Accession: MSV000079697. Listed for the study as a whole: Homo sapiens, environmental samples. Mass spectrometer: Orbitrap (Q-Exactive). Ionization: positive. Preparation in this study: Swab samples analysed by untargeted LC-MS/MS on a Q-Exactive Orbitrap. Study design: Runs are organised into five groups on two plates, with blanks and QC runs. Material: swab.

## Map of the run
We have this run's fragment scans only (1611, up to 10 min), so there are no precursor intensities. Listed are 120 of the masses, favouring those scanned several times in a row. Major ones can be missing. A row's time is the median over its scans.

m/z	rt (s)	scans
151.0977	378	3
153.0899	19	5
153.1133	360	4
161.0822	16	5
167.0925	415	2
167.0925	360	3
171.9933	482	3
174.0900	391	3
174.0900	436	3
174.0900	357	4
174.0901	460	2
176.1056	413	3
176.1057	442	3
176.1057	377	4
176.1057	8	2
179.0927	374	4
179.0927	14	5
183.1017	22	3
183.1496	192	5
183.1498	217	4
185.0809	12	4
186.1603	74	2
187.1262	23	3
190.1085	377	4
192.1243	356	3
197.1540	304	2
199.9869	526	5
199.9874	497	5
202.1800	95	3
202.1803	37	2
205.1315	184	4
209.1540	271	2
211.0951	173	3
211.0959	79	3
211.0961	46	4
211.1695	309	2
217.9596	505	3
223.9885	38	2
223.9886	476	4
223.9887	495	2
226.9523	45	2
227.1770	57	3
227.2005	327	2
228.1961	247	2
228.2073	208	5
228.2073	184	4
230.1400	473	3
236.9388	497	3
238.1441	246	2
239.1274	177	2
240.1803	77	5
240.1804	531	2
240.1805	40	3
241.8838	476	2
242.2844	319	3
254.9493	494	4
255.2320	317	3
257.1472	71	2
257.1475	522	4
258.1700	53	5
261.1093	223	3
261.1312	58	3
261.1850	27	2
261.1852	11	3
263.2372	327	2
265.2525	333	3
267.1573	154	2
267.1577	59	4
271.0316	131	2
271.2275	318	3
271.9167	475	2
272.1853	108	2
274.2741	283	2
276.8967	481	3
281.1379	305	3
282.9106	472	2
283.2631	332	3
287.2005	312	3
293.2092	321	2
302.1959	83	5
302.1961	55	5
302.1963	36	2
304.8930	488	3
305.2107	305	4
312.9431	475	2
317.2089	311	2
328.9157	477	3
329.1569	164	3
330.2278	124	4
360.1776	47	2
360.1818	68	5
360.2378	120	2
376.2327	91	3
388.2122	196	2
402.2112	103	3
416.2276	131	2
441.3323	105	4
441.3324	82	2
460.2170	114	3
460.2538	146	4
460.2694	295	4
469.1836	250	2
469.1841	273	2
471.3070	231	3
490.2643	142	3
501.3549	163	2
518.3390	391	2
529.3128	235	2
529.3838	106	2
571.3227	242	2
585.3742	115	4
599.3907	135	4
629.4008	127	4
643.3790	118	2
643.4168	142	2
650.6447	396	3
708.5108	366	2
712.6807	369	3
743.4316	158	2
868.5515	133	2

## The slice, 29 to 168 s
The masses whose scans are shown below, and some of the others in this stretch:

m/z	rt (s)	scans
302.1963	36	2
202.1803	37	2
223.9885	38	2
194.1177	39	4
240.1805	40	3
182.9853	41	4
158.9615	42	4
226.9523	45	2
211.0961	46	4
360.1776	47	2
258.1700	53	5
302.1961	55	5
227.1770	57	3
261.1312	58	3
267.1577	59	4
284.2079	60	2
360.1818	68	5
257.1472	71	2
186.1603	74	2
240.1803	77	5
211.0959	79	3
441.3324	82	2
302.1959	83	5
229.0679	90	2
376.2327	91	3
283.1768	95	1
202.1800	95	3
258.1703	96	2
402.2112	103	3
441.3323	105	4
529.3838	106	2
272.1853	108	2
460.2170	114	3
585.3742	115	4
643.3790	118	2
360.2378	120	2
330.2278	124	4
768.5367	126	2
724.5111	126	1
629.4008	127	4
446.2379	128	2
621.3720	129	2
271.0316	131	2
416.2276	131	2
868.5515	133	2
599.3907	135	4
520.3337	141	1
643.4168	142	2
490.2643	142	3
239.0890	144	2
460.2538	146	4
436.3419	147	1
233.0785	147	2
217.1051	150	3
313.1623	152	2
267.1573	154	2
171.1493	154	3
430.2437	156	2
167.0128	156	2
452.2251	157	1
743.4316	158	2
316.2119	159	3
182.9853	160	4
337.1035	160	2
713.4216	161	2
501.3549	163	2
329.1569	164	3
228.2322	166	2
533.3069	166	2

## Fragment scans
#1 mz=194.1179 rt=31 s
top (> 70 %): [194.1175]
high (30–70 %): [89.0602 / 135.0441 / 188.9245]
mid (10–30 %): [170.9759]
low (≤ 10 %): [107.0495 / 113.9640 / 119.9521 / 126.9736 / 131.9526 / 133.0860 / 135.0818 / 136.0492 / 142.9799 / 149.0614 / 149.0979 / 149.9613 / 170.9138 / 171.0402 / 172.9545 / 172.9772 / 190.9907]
The ion is C11H16NO2+.

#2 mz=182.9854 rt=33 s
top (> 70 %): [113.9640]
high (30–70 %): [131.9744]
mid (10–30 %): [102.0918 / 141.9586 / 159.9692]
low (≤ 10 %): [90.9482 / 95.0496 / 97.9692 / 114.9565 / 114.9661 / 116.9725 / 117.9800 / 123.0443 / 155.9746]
Likely inorganic or metal-containing ion. Estimated probability 0.80.

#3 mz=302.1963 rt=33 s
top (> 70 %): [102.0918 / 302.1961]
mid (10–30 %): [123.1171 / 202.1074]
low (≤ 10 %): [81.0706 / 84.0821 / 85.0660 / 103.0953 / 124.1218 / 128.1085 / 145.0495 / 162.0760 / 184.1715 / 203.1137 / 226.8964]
Tentatively CC1(C)CC(OC(=O)CCC(=O)O)CC(C)(C)N1CCO (C15H27NO5, [M+H]+). Estimated probability 0.63.
Candidates for C15H27NO5 [M+H]+, with the chance of each:
CC1(C)CC(OC(=O)CCC(=O)O)CC(C)(C)N1CCO 63%
CC1(C)CC(O)CC(C)(C)N1CCOC(=O)CCC(=O)O 5%
CCON1C(C)(C)CC(OC(=O)CCC(=O)O)CC1(C)C 4%
CC(O)N1C(C)(C)CC(OC(=O)CCC(=O)O)CC1(C)C 3%
something else 25%
Peak assignments:
m/z 302.1961 precursor
m/z 202.1074 C9H16NO4+ (C6H12O lost)
m/z 162.0760 C6H12NO4+ (C9H16O lost)
m/z 145.0495 C6H9O4+ (C9H19NO lost)
m/z 123.1171 C9H15+ (C6H13NO5 lost)
m/z 102.0918 C5H12NO+
m/z 81.0706 C6H9+

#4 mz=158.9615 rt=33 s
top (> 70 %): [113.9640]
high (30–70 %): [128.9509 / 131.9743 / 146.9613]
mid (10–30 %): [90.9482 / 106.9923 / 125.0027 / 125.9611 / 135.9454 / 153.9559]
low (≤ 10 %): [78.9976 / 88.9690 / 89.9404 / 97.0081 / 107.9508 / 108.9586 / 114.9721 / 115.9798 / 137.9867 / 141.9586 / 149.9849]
Likely salt cluster ion. Estimated probability 0.80.

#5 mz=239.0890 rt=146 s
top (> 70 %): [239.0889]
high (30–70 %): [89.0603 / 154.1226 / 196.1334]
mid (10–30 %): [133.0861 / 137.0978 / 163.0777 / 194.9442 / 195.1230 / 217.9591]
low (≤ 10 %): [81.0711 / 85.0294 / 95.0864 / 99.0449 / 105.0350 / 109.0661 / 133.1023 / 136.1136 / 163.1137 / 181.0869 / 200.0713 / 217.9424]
Ion formula probably C10H16NaO5+. A better scan would help confirm this. Some main peaks are unassigned, so the spectrum may be mixed.

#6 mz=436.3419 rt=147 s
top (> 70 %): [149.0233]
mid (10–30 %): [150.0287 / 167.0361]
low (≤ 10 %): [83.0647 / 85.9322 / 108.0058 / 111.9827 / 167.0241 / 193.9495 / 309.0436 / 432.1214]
Ion C26H46NO4+, likely [M+NH4]+ of C26H42O4; structure open. Estimated probability 0.87. Likely class: Benzene and substituted derivatives. A better scan would help confirm this.
Candidates for C26H42O4 [M+NH4]+, with the chance of each:
Dinonyl phthalate, CCCCCCCCCOC(=O)c1ccccc1C(=O)OCCCCCCCCC 10%
Octyl decyl phthalate, CCCCCCCCCCOC(=O)c1ccccc1C(=O)OCCCCCCCC 5%
1-O-heptyl 2-O-undecyl benzene-1,2-dicarboxylate, CCCCCCCCCCCOC(=O)c1ccccc1C(=O)OCCCCCCC 3%
bis(2-ethylheptyl) benzene-1,2-dicarboxylate, CCCCCC(CC)COC(=O)c1ccccc1C(=O)OCC(CC)CCCCC 3%
something else 79%
Peak assignments:
m/z 149.0233 C8H5O3+

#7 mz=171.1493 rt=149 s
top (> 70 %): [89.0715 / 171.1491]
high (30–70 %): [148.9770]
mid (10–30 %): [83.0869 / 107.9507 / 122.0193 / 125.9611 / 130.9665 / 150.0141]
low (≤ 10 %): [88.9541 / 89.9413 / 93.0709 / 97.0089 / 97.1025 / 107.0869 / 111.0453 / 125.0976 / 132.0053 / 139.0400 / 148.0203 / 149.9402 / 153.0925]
Ion formula probably C9H19N2O+.

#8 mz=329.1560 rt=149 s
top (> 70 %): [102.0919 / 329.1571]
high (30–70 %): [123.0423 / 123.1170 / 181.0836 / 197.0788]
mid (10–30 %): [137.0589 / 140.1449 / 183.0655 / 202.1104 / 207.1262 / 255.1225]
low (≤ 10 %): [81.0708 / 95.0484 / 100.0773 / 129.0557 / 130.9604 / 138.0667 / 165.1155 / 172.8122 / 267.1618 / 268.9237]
Ion formula probably C14H26NaO7+. A better scan would help confirm this. Estimated probability 0.66.
Peak assignments:
m/z 329.1571 precursor
m/z 255.1225 C13H19O5+
m/z 197.0788 C8H14NaO4+ (C6H12O3 lost)
m/z 181.0836 C8H14NaO3+ (C6H12O4 lost)
m/z 129.0557 C6H9O3+
m/z 123.1170 C9H15+
m/z 123.0423 C5H8NaO2+
m/z 81.0708 C6H9+

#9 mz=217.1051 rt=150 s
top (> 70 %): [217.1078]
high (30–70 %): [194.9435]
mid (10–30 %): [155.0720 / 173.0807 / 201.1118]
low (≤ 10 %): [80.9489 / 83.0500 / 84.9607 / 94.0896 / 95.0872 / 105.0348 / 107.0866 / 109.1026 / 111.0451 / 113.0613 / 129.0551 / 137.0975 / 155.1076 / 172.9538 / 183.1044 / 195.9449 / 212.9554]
Likely inorganic or metal-containing ion. A better scan would help confirm this. Estimated probability 0.78.

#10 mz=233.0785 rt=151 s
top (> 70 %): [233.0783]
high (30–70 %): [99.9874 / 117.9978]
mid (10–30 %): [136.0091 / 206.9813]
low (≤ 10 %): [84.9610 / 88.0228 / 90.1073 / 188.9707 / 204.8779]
Ion formula probably C11H14NaO4+. This ion alone may not settle the call. Some main peaks are unassigned, so the spectrum may be mixed.

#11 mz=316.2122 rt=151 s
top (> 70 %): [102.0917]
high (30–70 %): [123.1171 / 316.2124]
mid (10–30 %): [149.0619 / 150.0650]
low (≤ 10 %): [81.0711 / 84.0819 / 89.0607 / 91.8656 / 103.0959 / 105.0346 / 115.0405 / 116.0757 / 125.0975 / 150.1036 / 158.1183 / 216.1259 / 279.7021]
Ion C16H30NO5+, likely [M+H]+ of C16H29NO5; structure open. A better scan would help confirm this. Estimated probability 0.91.
Candidates for C16H29NO5 [M+H]+, with the chance of each:
COC(=O)CCC(=O)OCCN1C(C)(C)CC(O)CC1(C)C 40%
C=C(CC(=O)OC)OOCCN1C(C)(C)CC(O)CC1(C)C 4%
something else 56%
Peak assignments:
m/z 316.2124 precursor
m/z 123.1171 C9H15+ (C7H15NO5 lost)
m/z 105.0346 C7H5O+
m/z 102.0917 C5H12NO+
m/z 84.0819 C5H10N+
m/z 81.0711 C6H9+

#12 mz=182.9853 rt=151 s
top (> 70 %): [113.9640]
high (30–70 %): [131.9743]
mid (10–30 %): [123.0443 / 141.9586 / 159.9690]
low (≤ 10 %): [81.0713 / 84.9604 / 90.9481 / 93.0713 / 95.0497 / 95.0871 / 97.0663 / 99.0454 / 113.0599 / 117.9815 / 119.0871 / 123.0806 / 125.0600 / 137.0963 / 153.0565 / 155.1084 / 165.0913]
Reads as iron adduct ion (FeC5H7N2O2+). A better scan would help confirm this. Estimated probability 0.92.

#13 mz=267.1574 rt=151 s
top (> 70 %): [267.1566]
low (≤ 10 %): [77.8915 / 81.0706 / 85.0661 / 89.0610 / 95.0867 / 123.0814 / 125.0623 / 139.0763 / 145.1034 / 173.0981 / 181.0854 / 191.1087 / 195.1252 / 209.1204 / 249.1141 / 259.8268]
Ion formula probably C13H24NaO4+. This ion alone may not settle the call.

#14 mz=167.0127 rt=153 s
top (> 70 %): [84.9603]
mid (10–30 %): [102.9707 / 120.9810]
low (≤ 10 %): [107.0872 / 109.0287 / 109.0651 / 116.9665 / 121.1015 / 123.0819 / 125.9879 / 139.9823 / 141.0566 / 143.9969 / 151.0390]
Likely inorganic or metal-containing ion. Estimated probability 0.80.

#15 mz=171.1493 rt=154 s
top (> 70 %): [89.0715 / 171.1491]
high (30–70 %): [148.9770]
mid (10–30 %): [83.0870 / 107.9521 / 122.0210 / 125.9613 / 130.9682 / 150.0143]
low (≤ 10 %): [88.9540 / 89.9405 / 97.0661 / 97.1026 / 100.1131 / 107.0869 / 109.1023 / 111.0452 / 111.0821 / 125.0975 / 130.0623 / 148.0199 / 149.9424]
Ion formula probably C9H19N2O+.

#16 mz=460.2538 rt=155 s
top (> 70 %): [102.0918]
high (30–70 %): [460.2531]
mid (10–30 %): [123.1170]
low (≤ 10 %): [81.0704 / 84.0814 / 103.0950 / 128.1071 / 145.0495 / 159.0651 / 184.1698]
Ion formula probably C22H38NO9+. A better scan would help confirm this. Estimated probability 0.71.
Candidates for C22H37NO9 [M+H]+, with the chance of each:
COC(=O)CCC(=O)OCCOC(=O)CCC(=O)OCCN1C(C)(C)CC(O)CC1(C)C (in silico) 11%
something else 89%
Peak assignments:
m/z 460.2531 precursor
m/z 128.1071 C7H14NO+
m/z 123.1170 C9H15+
m/z 102.0918 C5H12NO+
m/z 84.0814 C5H10N+
m/z 81.0704 C6H9+

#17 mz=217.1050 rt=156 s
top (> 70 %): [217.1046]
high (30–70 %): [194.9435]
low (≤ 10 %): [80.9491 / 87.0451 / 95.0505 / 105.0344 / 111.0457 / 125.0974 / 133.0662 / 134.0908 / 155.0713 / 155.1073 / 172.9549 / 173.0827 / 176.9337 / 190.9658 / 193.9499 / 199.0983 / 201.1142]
Likely inorganic or metal-containing ion. A better scan would help confirm this. Estimated probability 0.78.

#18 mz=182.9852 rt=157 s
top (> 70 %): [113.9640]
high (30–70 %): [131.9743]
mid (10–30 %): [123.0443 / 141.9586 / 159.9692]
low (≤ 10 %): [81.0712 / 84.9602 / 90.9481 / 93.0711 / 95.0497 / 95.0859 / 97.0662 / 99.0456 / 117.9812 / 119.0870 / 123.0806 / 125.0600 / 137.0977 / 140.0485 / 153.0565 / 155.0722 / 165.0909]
Reads as iron adduct ion (FeC5H7N2O2+). A better scan would help confirm this. Estimated probability 0.92.

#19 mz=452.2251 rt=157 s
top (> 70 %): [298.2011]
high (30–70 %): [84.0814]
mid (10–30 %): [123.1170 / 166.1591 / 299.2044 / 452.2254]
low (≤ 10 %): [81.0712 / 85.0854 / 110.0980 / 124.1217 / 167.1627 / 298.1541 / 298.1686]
Tentatively COC(=O)CCC(=O)OCCN1C(C)(C)CC(OC(=O)CCC(=O)OC)CC1(C)C (C21H35NO8, [M+Na]+). Estimated probability 0.52.
Candidates for C21H35NO8 [M+Na]+, with the chance of each:
COC(=O)CCC(=O)OCCN1C(C)(C)CC(OC(=O)CCC(=O)OC)CC1(C)C 52%
something else 48%
Peak assignments:
m/z 452.2254 precursor
m/z 166.1591 C11H20N+
m/z 123.1170 C9H15+
m/z 84.0814 C5H10N+

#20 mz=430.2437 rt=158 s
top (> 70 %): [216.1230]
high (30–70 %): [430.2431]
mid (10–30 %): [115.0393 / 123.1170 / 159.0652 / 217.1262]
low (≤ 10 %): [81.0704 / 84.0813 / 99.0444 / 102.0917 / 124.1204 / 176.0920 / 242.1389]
Appears at about the same time as scan 19, and together they fit one molecule, C21H35NO8, as [M+Na]+ there and [M+H]+ here. [M+H]+ of C21H35NO8, probably COC(=O)CCC(=O)OCCN1C(C)(C)CC(OC(=O)CCC(=O)OC)CC1(C)C. Estimated probability 0.78. Likely class: Carboxylic acids and derivatives.
Candidates for C21H35NO8 [M+H]+, with the chance of each:
COC(=O)CCC(=O)OCCN1C(C)(C)CC(OC(=O)CCC(=O)OC)CC1(C)C 78%
something else 22%
Peak assignments:
m/z 430.2431 precursor
m/z 216.1230 C10H18NO4+
m/z 176.0920 C7H14NO4+
m/z 159.0652 C7H11O4+ from *CCOC(=O)CCC(=O)OC
m/z 123.1170 C9H15+
m/z 115.0393 C5H7O3+ from *C(=O)CCC(=O)OC
m/z 102.0917 C5H12NO+
m/z 99.0444 C5H7O2+
m/z 84.0813 C5H10N+ tetrahydropyridinium (piperidine type)
m/z 81.0704 C6H9+

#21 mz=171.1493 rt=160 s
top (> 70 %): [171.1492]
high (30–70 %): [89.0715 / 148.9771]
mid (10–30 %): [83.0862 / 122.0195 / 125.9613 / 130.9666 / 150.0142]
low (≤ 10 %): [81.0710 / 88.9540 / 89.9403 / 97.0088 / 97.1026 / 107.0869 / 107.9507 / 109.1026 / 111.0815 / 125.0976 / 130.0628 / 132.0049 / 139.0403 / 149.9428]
Ion formula probably C9H19N2O+.

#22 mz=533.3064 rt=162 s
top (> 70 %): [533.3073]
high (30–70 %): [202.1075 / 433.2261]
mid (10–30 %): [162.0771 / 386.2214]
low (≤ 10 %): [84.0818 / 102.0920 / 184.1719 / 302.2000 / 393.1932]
By mass alone: 102.0920 C5H12NO+, 84.0818 C5H10N+. Commonly read as 84.0818 (lysine or pipecolate immonium), though other structures fit.

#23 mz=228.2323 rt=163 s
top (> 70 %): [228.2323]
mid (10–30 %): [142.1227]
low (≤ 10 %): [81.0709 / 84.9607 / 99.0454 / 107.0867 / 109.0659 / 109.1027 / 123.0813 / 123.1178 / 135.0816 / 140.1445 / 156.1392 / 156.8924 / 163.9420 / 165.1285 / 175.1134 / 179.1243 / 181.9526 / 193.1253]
Ion formula probably C14H30NO+.

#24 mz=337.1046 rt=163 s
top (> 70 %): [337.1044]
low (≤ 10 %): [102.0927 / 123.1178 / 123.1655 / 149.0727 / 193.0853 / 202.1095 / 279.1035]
The ion is C18H18NaO5+. This ion alone may not settle the call.

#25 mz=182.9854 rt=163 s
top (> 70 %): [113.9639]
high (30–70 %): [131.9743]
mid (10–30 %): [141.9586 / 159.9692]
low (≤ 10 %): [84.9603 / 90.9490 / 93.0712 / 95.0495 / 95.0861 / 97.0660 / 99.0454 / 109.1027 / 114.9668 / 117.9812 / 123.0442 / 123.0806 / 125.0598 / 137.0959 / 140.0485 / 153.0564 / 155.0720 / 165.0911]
Reads as iron adduct ion (FeC5H7N2O2+). A better scan would help confirm this. Estimated probability 0.92.

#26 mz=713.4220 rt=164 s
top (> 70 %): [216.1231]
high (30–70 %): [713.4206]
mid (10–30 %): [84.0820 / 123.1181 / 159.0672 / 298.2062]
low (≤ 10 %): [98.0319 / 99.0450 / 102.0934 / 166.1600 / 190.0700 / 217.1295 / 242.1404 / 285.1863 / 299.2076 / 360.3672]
By mass alone: 166.1600 C11H20N+, 159.0672 C8H7N4+.

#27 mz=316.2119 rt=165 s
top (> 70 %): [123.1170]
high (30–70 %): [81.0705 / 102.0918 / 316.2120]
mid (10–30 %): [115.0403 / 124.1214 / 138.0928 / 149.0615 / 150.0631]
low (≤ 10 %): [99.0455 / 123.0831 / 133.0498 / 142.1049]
Ion C16H30NO5+, likely [M+H]+ of C16H29NO5; structure open. A better scan would help confirm this. Estimated probability 0.91.
Candidates for C16H29NO5 [M+H]+, with the chance of each:
COC(=O)CCC(=O)OCCN1C(C)(C)CC(O)CC1(C)C 40%
C=C(CC(=O)OC)OOCCN1C(C)(C)CC(O)CC1(C)C 4%
something else 56%
Peak assignments:
m/z 316.2120 precursor
m/z 133.0498 C5H9O4+ (C11H21NO lost)
m/z 123.1170 C9H15+ (C7H15NO5 lost)
m/z 115.0403 C5H7O3+
m/z 102.0918 C5H12NO+
m/z 81.0705 C6H9+

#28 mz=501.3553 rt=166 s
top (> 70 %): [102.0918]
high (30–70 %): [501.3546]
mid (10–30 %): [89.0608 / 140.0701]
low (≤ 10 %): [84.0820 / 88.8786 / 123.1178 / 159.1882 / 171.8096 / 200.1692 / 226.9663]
By mass alone: 123.1178 C9H15+, 102.0918 C5H12NO+.

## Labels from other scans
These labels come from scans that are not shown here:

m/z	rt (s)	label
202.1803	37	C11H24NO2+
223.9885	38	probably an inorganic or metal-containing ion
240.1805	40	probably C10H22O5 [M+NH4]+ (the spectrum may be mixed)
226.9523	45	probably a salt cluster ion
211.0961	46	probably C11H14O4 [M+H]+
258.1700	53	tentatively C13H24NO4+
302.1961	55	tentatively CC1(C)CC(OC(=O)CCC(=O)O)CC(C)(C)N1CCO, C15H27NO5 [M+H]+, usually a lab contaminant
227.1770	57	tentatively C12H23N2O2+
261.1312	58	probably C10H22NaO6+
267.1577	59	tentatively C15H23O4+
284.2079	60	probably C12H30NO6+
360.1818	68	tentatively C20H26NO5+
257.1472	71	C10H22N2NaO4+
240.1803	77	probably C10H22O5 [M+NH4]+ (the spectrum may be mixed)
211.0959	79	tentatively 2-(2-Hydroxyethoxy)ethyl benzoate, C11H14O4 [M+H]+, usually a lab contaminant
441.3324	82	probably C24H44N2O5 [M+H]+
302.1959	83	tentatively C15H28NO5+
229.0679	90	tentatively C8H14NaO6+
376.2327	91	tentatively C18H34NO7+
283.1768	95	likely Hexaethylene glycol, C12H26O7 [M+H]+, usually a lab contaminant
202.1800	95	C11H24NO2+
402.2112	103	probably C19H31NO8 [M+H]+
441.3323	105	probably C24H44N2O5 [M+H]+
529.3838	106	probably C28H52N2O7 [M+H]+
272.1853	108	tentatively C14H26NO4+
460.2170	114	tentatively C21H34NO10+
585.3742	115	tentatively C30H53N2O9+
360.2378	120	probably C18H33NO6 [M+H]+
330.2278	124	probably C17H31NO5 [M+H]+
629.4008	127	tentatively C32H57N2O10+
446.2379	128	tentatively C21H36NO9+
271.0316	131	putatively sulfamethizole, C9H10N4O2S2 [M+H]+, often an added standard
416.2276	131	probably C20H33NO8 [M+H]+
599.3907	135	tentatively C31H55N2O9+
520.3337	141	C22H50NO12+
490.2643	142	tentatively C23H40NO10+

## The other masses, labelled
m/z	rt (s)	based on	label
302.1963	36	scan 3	tentatively CC1(C)CC(OC(=O)CCC(=O)O)CC(C)(C)N1CCO, C15H27NO5 [M+H]+, usually a lab contaminant
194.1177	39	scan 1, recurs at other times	probably C11H16NO2+ (perhaps background, or a peak's tail)
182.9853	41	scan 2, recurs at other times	probably an inorganic or metal-containing ion (perhaps background, or a peak's tail)
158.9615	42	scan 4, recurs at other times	probably a salt cluster ion (perhaps background, or a peak's tail)
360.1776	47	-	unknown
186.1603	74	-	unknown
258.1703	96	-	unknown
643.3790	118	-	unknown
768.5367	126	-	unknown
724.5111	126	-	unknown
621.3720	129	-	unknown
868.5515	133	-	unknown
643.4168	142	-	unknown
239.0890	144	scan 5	tentatively C10H16NaO5+ (the spectrum may be mixed)
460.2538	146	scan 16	tentatively C22H38NO9+
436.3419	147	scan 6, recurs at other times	probably C26H42O4 [M+NH4]+ (perhaps background, or a peak's tail)
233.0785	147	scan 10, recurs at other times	tentatively C11H14NaO4+ (the spectrum may be mixed) (perhaps background, or a peak's tail)
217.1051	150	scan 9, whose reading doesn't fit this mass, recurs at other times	unknown (perhaps background, or a peak's tail)
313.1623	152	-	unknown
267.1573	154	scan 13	tentatively C13H24NaO4+
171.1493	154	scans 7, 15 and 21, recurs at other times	tentatively C9H19N2O+ (perhaps background, or a peak's tail)
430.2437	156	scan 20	likely COC(=O)CCC(=O)OCCN1C(C)(C)CC(OC(=O)CCC(=O)OC)CC1(C)C, C21H35NO8 [M+H]+, usually a lab contaminant
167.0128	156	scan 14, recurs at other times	probably an inorganic or metal-containing ion (perhaps background, or a peak's tail)
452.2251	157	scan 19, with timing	probably [M+Na]+ of the molecule that gives 430.2437 (C21H35NO8), usually a lab contaminant
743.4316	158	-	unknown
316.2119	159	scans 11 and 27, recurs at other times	probably C16H29NO5 [M+H]+ (perhaps background, or a peak's tail)
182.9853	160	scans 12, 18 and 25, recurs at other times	probably an iron adduct ion (perhaps background, or a peak's tail)
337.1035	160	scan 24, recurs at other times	probably C18H18NaO5+ (perhaps background, or a peak's tail)
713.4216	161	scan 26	unknown
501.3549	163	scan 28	unknown
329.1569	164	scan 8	tentatively C14H26NaO7+
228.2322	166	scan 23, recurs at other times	tentatively C14H30NO+ (perhaps background, or a peak's tail)
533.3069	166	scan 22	unknown

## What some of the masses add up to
- At 156 s, 2 masses probably come from one molecule, likely COC(=O)CCC(=O)OCCN1C(C)(C)CC(OC(=O)CCC(=O)OC)CC1(C)C (C21H35NO8), usually a lab contaminant: 430.2437 [M+H]+ and 452.2251 [M+Na]+.